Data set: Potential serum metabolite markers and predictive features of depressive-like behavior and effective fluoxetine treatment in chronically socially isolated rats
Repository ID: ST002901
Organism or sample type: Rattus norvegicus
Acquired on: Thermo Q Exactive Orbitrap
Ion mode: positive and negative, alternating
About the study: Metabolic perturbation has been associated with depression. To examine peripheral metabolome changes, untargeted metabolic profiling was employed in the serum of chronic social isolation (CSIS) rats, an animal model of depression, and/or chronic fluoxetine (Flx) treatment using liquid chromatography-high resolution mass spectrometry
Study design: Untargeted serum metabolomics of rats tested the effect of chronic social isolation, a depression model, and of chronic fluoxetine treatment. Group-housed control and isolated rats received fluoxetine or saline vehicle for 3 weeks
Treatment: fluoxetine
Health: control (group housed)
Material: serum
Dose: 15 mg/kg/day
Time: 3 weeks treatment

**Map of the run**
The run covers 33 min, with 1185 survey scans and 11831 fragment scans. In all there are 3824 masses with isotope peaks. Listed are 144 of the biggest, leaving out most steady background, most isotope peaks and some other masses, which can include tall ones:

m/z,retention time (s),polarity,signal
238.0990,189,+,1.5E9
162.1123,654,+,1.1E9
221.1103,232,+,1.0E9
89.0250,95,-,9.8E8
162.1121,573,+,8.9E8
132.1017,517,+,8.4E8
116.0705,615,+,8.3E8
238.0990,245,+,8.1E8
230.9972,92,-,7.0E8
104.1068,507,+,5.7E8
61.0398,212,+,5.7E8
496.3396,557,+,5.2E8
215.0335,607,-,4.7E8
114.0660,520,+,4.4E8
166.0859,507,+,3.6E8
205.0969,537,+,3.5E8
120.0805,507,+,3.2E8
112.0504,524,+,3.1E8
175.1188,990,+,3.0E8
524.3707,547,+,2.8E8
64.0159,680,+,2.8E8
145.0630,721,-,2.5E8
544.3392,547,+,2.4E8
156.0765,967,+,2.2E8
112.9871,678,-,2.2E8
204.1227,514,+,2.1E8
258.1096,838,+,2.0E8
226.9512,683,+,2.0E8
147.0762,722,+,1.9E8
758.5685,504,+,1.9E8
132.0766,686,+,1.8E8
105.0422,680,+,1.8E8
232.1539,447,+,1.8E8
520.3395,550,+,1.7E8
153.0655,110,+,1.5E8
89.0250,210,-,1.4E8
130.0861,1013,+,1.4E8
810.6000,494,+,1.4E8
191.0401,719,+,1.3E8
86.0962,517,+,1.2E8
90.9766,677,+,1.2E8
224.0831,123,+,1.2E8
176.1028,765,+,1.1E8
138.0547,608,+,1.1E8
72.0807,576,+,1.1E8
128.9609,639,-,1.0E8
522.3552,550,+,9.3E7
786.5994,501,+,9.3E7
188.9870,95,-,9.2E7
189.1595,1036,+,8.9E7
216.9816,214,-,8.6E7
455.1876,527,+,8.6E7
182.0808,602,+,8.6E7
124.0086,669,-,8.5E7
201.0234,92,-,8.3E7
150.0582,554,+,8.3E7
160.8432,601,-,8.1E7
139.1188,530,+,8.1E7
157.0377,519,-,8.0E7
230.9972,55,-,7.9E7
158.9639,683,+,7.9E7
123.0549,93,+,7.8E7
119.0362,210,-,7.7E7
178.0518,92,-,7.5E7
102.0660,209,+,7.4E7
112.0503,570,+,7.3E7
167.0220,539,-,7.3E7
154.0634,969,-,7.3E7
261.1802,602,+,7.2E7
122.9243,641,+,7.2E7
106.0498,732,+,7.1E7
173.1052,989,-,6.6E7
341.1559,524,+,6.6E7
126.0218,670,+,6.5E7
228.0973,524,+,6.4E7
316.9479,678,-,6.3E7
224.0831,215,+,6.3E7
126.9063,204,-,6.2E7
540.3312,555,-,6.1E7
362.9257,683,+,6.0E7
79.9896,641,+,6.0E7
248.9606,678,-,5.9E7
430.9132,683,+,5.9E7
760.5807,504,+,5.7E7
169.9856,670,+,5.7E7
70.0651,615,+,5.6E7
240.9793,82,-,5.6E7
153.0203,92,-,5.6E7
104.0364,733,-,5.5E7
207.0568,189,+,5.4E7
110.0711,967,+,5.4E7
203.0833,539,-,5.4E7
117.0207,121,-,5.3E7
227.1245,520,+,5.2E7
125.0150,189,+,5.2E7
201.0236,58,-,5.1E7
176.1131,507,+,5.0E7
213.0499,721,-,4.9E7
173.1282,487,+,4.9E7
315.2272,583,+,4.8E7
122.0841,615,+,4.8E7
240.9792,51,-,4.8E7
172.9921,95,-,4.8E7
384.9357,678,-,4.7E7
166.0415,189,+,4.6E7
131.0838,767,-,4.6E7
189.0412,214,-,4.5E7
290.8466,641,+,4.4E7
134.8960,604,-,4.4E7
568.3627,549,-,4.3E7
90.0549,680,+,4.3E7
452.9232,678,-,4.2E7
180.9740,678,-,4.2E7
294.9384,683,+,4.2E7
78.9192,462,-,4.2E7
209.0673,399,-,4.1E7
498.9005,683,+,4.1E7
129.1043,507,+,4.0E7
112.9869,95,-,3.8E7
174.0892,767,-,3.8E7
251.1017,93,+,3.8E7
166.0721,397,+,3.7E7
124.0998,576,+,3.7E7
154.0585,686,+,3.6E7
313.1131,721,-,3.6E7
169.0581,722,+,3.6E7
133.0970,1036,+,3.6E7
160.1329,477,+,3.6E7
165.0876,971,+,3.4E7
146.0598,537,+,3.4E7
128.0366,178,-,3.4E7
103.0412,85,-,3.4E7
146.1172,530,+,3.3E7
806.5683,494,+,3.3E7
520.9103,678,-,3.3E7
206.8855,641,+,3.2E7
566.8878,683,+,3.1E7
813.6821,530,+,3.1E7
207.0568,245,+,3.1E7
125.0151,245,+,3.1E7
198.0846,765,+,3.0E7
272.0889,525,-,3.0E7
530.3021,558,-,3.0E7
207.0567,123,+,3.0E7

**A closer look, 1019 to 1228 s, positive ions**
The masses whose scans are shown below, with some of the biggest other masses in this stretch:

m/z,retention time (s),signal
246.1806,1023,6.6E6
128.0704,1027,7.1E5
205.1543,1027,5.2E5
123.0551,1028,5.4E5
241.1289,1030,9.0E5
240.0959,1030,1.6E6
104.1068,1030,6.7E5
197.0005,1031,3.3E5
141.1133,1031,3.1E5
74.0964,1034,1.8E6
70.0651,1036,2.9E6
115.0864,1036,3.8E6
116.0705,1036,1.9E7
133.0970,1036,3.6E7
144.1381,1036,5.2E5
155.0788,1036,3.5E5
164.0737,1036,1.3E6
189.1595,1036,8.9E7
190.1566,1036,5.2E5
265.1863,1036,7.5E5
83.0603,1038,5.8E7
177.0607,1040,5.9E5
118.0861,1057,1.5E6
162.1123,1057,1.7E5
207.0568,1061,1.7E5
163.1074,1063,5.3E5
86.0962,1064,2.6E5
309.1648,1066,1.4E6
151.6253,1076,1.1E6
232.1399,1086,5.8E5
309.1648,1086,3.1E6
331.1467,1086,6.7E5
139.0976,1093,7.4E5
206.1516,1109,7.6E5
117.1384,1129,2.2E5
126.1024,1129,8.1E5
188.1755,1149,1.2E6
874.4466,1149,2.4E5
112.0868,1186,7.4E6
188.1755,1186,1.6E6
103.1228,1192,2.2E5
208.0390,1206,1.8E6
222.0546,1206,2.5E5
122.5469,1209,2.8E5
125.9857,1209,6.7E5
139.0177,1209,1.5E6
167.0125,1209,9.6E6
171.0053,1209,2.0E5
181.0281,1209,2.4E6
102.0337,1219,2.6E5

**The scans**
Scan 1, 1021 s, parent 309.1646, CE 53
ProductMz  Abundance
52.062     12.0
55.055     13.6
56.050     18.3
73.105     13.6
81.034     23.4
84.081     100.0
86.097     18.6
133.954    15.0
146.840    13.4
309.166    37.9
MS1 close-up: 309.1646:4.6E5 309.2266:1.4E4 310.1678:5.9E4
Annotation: Composition C12H25N2O7+; not identified further. A better scan would help confirm this. Estimated probability 0.92.
Annotated peaks: 55.055 C4H7+; 56.050 C3H6N+; 81.034 C5H5O+; 84.081 C5H10N+; 86.097 C5H12N+; 309.166 C12H25N2O7+ (precursor)

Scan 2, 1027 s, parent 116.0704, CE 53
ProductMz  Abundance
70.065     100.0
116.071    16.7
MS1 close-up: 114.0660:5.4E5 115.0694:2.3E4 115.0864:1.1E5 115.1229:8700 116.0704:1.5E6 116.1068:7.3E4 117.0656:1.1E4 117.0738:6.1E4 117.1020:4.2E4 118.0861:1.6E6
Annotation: C5H10NO2+; most likely C5H9NO2 as [M+H]+. No structure assigned. Estimated probability 0.79.
Chance of each structure for C5H9NO2 [M+H]+: Proline, O=C(O)C1CCCN1: 0.34; not listed: 0.66
Annotated peaks: 70.065 C4H8N+; 116.071 C5H10NO2+ (precursor)

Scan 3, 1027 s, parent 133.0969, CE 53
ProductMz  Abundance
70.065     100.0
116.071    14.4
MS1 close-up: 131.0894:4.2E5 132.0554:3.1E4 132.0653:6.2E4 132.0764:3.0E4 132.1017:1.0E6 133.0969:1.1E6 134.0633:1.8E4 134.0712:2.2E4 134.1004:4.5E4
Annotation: [M+H]+ of C5H12N2O2, probably Ornithine, NCCCC(N)C(=O)O. Estimated probability 0.83.
Chance of each structure for C5H12N2O2 [M+H]+: Ornithine, NCCCC(N)C(=O)O: 0.83; not listed: 0.17
Annotated peaks: 70.065 C4H8N+; 116.071 C5H10NO2+

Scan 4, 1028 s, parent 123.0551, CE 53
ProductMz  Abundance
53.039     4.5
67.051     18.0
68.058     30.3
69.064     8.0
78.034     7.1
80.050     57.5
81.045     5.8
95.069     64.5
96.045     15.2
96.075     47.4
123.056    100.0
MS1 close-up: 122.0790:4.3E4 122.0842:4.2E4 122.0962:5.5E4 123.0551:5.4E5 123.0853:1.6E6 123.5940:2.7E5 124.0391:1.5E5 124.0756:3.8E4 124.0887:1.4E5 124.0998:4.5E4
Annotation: Composition C6H7N2O+; not identified further. The spectrum may be mixed.

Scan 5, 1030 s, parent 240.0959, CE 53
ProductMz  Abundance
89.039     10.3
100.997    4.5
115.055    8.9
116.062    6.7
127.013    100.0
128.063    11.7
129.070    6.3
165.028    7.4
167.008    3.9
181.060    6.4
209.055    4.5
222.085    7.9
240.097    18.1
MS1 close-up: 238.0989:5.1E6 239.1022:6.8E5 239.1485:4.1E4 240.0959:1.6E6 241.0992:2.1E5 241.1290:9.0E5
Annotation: Composition C13H17ClNO+; not identified further. What was isolated is the M+2 isotope of that ion.

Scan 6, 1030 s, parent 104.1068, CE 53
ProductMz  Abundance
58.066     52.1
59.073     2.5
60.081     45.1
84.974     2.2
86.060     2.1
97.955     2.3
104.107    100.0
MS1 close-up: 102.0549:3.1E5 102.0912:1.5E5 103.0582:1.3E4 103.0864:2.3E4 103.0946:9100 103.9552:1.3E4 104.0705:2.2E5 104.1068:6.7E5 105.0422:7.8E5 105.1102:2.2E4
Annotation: Tentatively Choline, C[N+](C)(C)CCO (C5H14NO, [M]+). Estimated probability 0.59. Likely class: Organonitrogen compounds.
Chance of each structure for C5H14NO [M]+: Choline, C[N+](C)(C)CCO: 0.59; not listed: 0.41
Annotated peaks: 58.066 C3H8N+; 60.081 C3H10N+; 104.107 C5H14NO+ (precursor)

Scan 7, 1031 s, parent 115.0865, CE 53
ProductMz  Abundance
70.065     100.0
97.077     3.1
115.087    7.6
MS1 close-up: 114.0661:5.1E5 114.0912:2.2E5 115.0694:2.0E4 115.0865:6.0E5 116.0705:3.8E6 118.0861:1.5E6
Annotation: Appears at about the same time as scan 3, and the two masses fit one molecule, C5H12N2O2, as [M+H]+ there and [M+H-H2O]+ here. The ion is then C5H11N2O+.
Annotated peaks: 70.065 C4H8N+; 115.087 C5H11N2O+ (precursor)

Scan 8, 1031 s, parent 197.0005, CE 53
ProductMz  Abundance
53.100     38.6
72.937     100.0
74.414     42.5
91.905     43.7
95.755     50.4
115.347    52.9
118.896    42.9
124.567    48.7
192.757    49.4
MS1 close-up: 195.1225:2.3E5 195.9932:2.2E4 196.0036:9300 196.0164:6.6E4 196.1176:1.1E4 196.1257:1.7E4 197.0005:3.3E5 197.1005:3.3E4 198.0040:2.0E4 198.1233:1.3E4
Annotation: Likely inorganic or metal-containing ion. A better scan would help confirm this. Estimated probability 0.78.

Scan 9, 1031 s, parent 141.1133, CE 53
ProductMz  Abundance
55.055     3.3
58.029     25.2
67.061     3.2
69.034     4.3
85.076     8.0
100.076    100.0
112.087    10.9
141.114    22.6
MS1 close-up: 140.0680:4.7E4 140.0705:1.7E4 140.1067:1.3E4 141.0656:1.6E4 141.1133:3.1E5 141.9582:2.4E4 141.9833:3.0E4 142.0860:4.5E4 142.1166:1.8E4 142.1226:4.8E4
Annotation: Composition C6H13N4+; not identified further. Some main peaks are unassigned, so the spectrum may be mixed.

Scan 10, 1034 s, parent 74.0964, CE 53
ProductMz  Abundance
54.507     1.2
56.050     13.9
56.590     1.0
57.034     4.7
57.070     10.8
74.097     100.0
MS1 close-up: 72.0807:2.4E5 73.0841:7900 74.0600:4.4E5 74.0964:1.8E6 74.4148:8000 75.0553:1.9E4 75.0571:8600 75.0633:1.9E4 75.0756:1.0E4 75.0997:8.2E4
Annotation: Best ion formula, uncertain: C4H12N+.

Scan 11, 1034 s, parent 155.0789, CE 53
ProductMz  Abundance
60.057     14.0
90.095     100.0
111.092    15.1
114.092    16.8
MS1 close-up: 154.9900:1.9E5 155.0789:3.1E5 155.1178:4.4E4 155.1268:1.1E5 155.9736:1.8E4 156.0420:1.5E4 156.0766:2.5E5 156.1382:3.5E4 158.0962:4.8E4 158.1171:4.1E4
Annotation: Comes out with scan 3, and the two masses fit one molecule, C5H12N2O2, as [M+H]+ there and [M+Na]+ here. That would make the ion C5H12N2NaO2+.

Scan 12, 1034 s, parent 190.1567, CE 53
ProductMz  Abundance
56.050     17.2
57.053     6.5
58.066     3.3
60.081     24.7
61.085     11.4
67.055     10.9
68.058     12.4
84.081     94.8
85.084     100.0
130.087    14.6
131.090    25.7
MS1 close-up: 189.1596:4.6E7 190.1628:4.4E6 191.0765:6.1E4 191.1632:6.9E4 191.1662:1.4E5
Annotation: Not annotated. The spectrum may be mixed.

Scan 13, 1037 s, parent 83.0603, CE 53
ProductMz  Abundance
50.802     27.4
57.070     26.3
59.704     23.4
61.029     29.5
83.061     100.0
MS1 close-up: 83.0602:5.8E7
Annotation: Best ion formula, uncertain: C4H7N2+. A better scan would help confirm this. Some main peaks are unassigned, so the spectrum may be mixed.

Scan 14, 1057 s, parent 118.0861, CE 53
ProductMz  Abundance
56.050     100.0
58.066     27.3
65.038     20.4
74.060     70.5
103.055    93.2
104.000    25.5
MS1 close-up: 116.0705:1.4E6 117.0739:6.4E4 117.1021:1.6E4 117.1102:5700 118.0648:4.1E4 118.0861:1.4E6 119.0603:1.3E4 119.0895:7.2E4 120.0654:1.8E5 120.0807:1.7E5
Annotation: Composition C5H12NO2+; not identified further. Estimated probability 0.99.
Annotated peaks: 56.050 C3H6N+; 58.066 C3H8N+; 65.038 C5H5+; 74.060 C3H8NO+

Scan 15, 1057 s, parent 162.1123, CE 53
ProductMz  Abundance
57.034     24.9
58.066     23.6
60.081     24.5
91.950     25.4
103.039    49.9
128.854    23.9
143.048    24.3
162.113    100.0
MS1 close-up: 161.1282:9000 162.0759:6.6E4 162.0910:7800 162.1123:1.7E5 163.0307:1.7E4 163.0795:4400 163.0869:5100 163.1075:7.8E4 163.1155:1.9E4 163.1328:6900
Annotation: Composition C7H16NO3+; not identified further. Estimated probability 1.00.
Annotated peaks: 57.034 C3H5O+; 58.066 C3H8N+; 60.081 C3H10N+; 103.039 C4H7O3+; 162.113 C7H16NO3+ (precursor)

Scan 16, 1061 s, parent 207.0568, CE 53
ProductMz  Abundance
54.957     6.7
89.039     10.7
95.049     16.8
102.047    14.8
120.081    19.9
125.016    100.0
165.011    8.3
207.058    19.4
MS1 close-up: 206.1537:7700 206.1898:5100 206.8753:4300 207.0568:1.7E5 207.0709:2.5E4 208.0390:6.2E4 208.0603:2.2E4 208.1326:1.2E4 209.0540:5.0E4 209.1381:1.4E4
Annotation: Formula only (level 4): ion C12H12ClO+; adduct uncertain.
Annotated peaks: 89.039 C7H5+; 95.049 C6H7O+; 102.047 C8H6+•; 125.016 C7H6Cl+; 165.011 C9H6ClO+; 207.058 C12H12ClO+ (precursor)

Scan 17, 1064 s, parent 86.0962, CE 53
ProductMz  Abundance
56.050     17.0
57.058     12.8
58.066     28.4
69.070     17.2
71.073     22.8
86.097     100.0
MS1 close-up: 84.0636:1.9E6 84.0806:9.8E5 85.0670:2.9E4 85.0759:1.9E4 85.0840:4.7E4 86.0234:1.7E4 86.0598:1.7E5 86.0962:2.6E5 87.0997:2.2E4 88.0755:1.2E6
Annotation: Composition C5H12N+; not identified further. Estimated probability 1.00.
Annotated peaks: 56.050 C3H6N+; 58.066 C3H8N+; 69.070 C5H9+; 86.097 C5H12N+ (precursor)

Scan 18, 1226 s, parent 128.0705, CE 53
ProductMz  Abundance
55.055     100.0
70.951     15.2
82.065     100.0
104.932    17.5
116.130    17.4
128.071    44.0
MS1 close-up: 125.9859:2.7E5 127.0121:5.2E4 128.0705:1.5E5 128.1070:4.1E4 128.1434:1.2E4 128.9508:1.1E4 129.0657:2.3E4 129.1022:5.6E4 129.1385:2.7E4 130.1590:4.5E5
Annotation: Composition C6H10NO2+; not identified further. Estimated probability 0.97.
Chance of each structure for C6H9NO2 [M+H]+: 2,3,4,5-tetrahydropyridine-2-carboxylic acid, O=C(O)C1CCCC=N1: 0.27; 4-Methylene-proline, C=C1CNC(C(=O)O)C1: 0.09; Baikiain, O=C(O)C1CC=CCN1: 0.05; not listed: 0.59
Annotated peaks: 55.055 C4H7+; 82.065 C5H8N+; 128.071 C6H10NO2+ (precursor)

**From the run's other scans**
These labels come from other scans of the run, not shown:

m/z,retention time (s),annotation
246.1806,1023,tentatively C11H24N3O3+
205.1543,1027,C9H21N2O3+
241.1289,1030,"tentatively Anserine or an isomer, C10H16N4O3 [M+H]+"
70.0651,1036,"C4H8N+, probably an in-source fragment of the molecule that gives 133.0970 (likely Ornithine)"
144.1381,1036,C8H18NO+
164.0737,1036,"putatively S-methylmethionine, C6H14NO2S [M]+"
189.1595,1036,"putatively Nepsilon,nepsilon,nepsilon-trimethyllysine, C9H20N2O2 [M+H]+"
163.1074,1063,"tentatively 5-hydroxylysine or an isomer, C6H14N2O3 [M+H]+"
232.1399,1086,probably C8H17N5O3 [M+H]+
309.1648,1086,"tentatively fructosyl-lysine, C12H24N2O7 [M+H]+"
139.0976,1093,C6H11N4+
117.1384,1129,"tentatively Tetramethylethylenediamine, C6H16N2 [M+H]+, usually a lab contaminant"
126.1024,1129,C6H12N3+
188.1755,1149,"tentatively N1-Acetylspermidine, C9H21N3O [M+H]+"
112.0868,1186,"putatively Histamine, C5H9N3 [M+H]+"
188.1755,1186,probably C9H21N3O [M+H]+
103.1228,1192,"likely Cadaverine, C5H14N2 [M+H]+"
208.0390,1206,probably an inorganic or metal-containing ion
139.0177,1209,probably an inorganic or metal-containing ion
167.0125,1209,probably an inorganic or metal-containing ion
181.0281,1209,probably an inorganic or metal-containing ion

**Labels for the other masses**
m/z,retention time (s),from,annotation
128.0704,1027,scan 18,C6H10NO2+
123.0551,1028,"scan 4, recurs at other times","probably C6H7N2O+ (the spectrum may be mixed) (perhaps background, or a peak's tail)"
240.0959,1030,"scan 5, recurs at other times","perhaps an isotope peak of C13H17ClNO+ (perhaps background, or a peak's tail)"
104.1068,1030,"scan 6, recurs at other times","tentatively Choline, C5H14NO [M]+ (perhaps background, or a peak's tail)"
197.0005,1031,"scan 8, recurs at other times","probably an inorganic or metal-containing ion (perhaps background, or a peak's tail)"
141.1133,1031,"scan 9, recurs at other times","probably C6H13N4+ (the spectrum may be mixed) (perhaps background, or a peak's tail)"
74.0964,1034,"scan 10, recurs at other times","tentatively C4H12N+ (perhaps background, or a peak's tail)"
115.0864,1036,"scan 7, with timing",probably [M+H-H2O]+ of the molecule that gives 133.0970 (likely Ornithine)
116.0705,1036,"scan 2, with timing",probably [M+H-NH3]+ of the molecule that gives 133.0970 (likely Ornithine)
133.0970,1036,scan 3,"likely Ornithine, C5H12N2O2 [M+H]+"
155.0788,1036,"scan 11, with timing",probably [M+Na]+ of the molecule that gives 133.0970 (likely Ornithine)
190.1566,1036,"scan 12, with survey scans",probably an isotope peak of 189.1595
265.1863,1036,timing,probably [2M+H]+ of the molecule that gives 133.0970 (likely Ornithine)
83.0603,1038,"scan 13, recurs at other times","tentatively C4H7N2+ (the spectrum may be mixed) (perhaps background, or a peak's tail)"
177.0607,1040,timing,probably [M+2Na-H]+ of the molecule that gives 133.0970 (likely Ornithine)
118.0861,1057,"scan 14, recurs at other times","C5H12NO2+ (perhaps background, or a peak's tail)"
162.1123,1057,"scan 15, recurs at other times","C7H16NO3+ (perhaps background, or a peak's tail)"
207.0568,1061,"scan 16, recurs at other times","C12H12ClO+ (perhaps background, or a peak's tail)"
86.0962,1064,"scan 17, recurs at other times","C5H12N+ (perhaps background, or a peak's tail)"
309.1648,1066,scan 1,probably C12H25N2O7+
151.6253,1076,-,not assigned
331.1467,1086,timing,probably [M+Na]+ of the molecule that gives 309.1648 (tentatively fructosyl-lysine)
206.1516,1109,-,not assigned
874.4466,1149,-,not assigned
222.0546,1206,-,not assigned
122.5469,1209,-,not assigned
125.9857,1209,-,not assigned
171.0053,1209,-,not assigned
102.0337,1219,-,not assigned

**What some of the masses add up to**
- At 1036 s, 7 masses probably come from one molecule, likely Ornithine (C5H12N2O2): 133.0970 [M+H]+, 155.0788 [M+Na]+, 115.0864 [M+H-H2O]+, 177.0607 [M+2Na-H]+, 265.1863 [2M+H]+, 116.0705 [M+H-NH3]+ and 70.0651 fragment.
- At 1086 s, 2 masses probably come from one molecule, tentatively fructosyl-lysine (C12H24N2O7): 309.1648 [M+H]+ and 331.1467 [M+Na]+.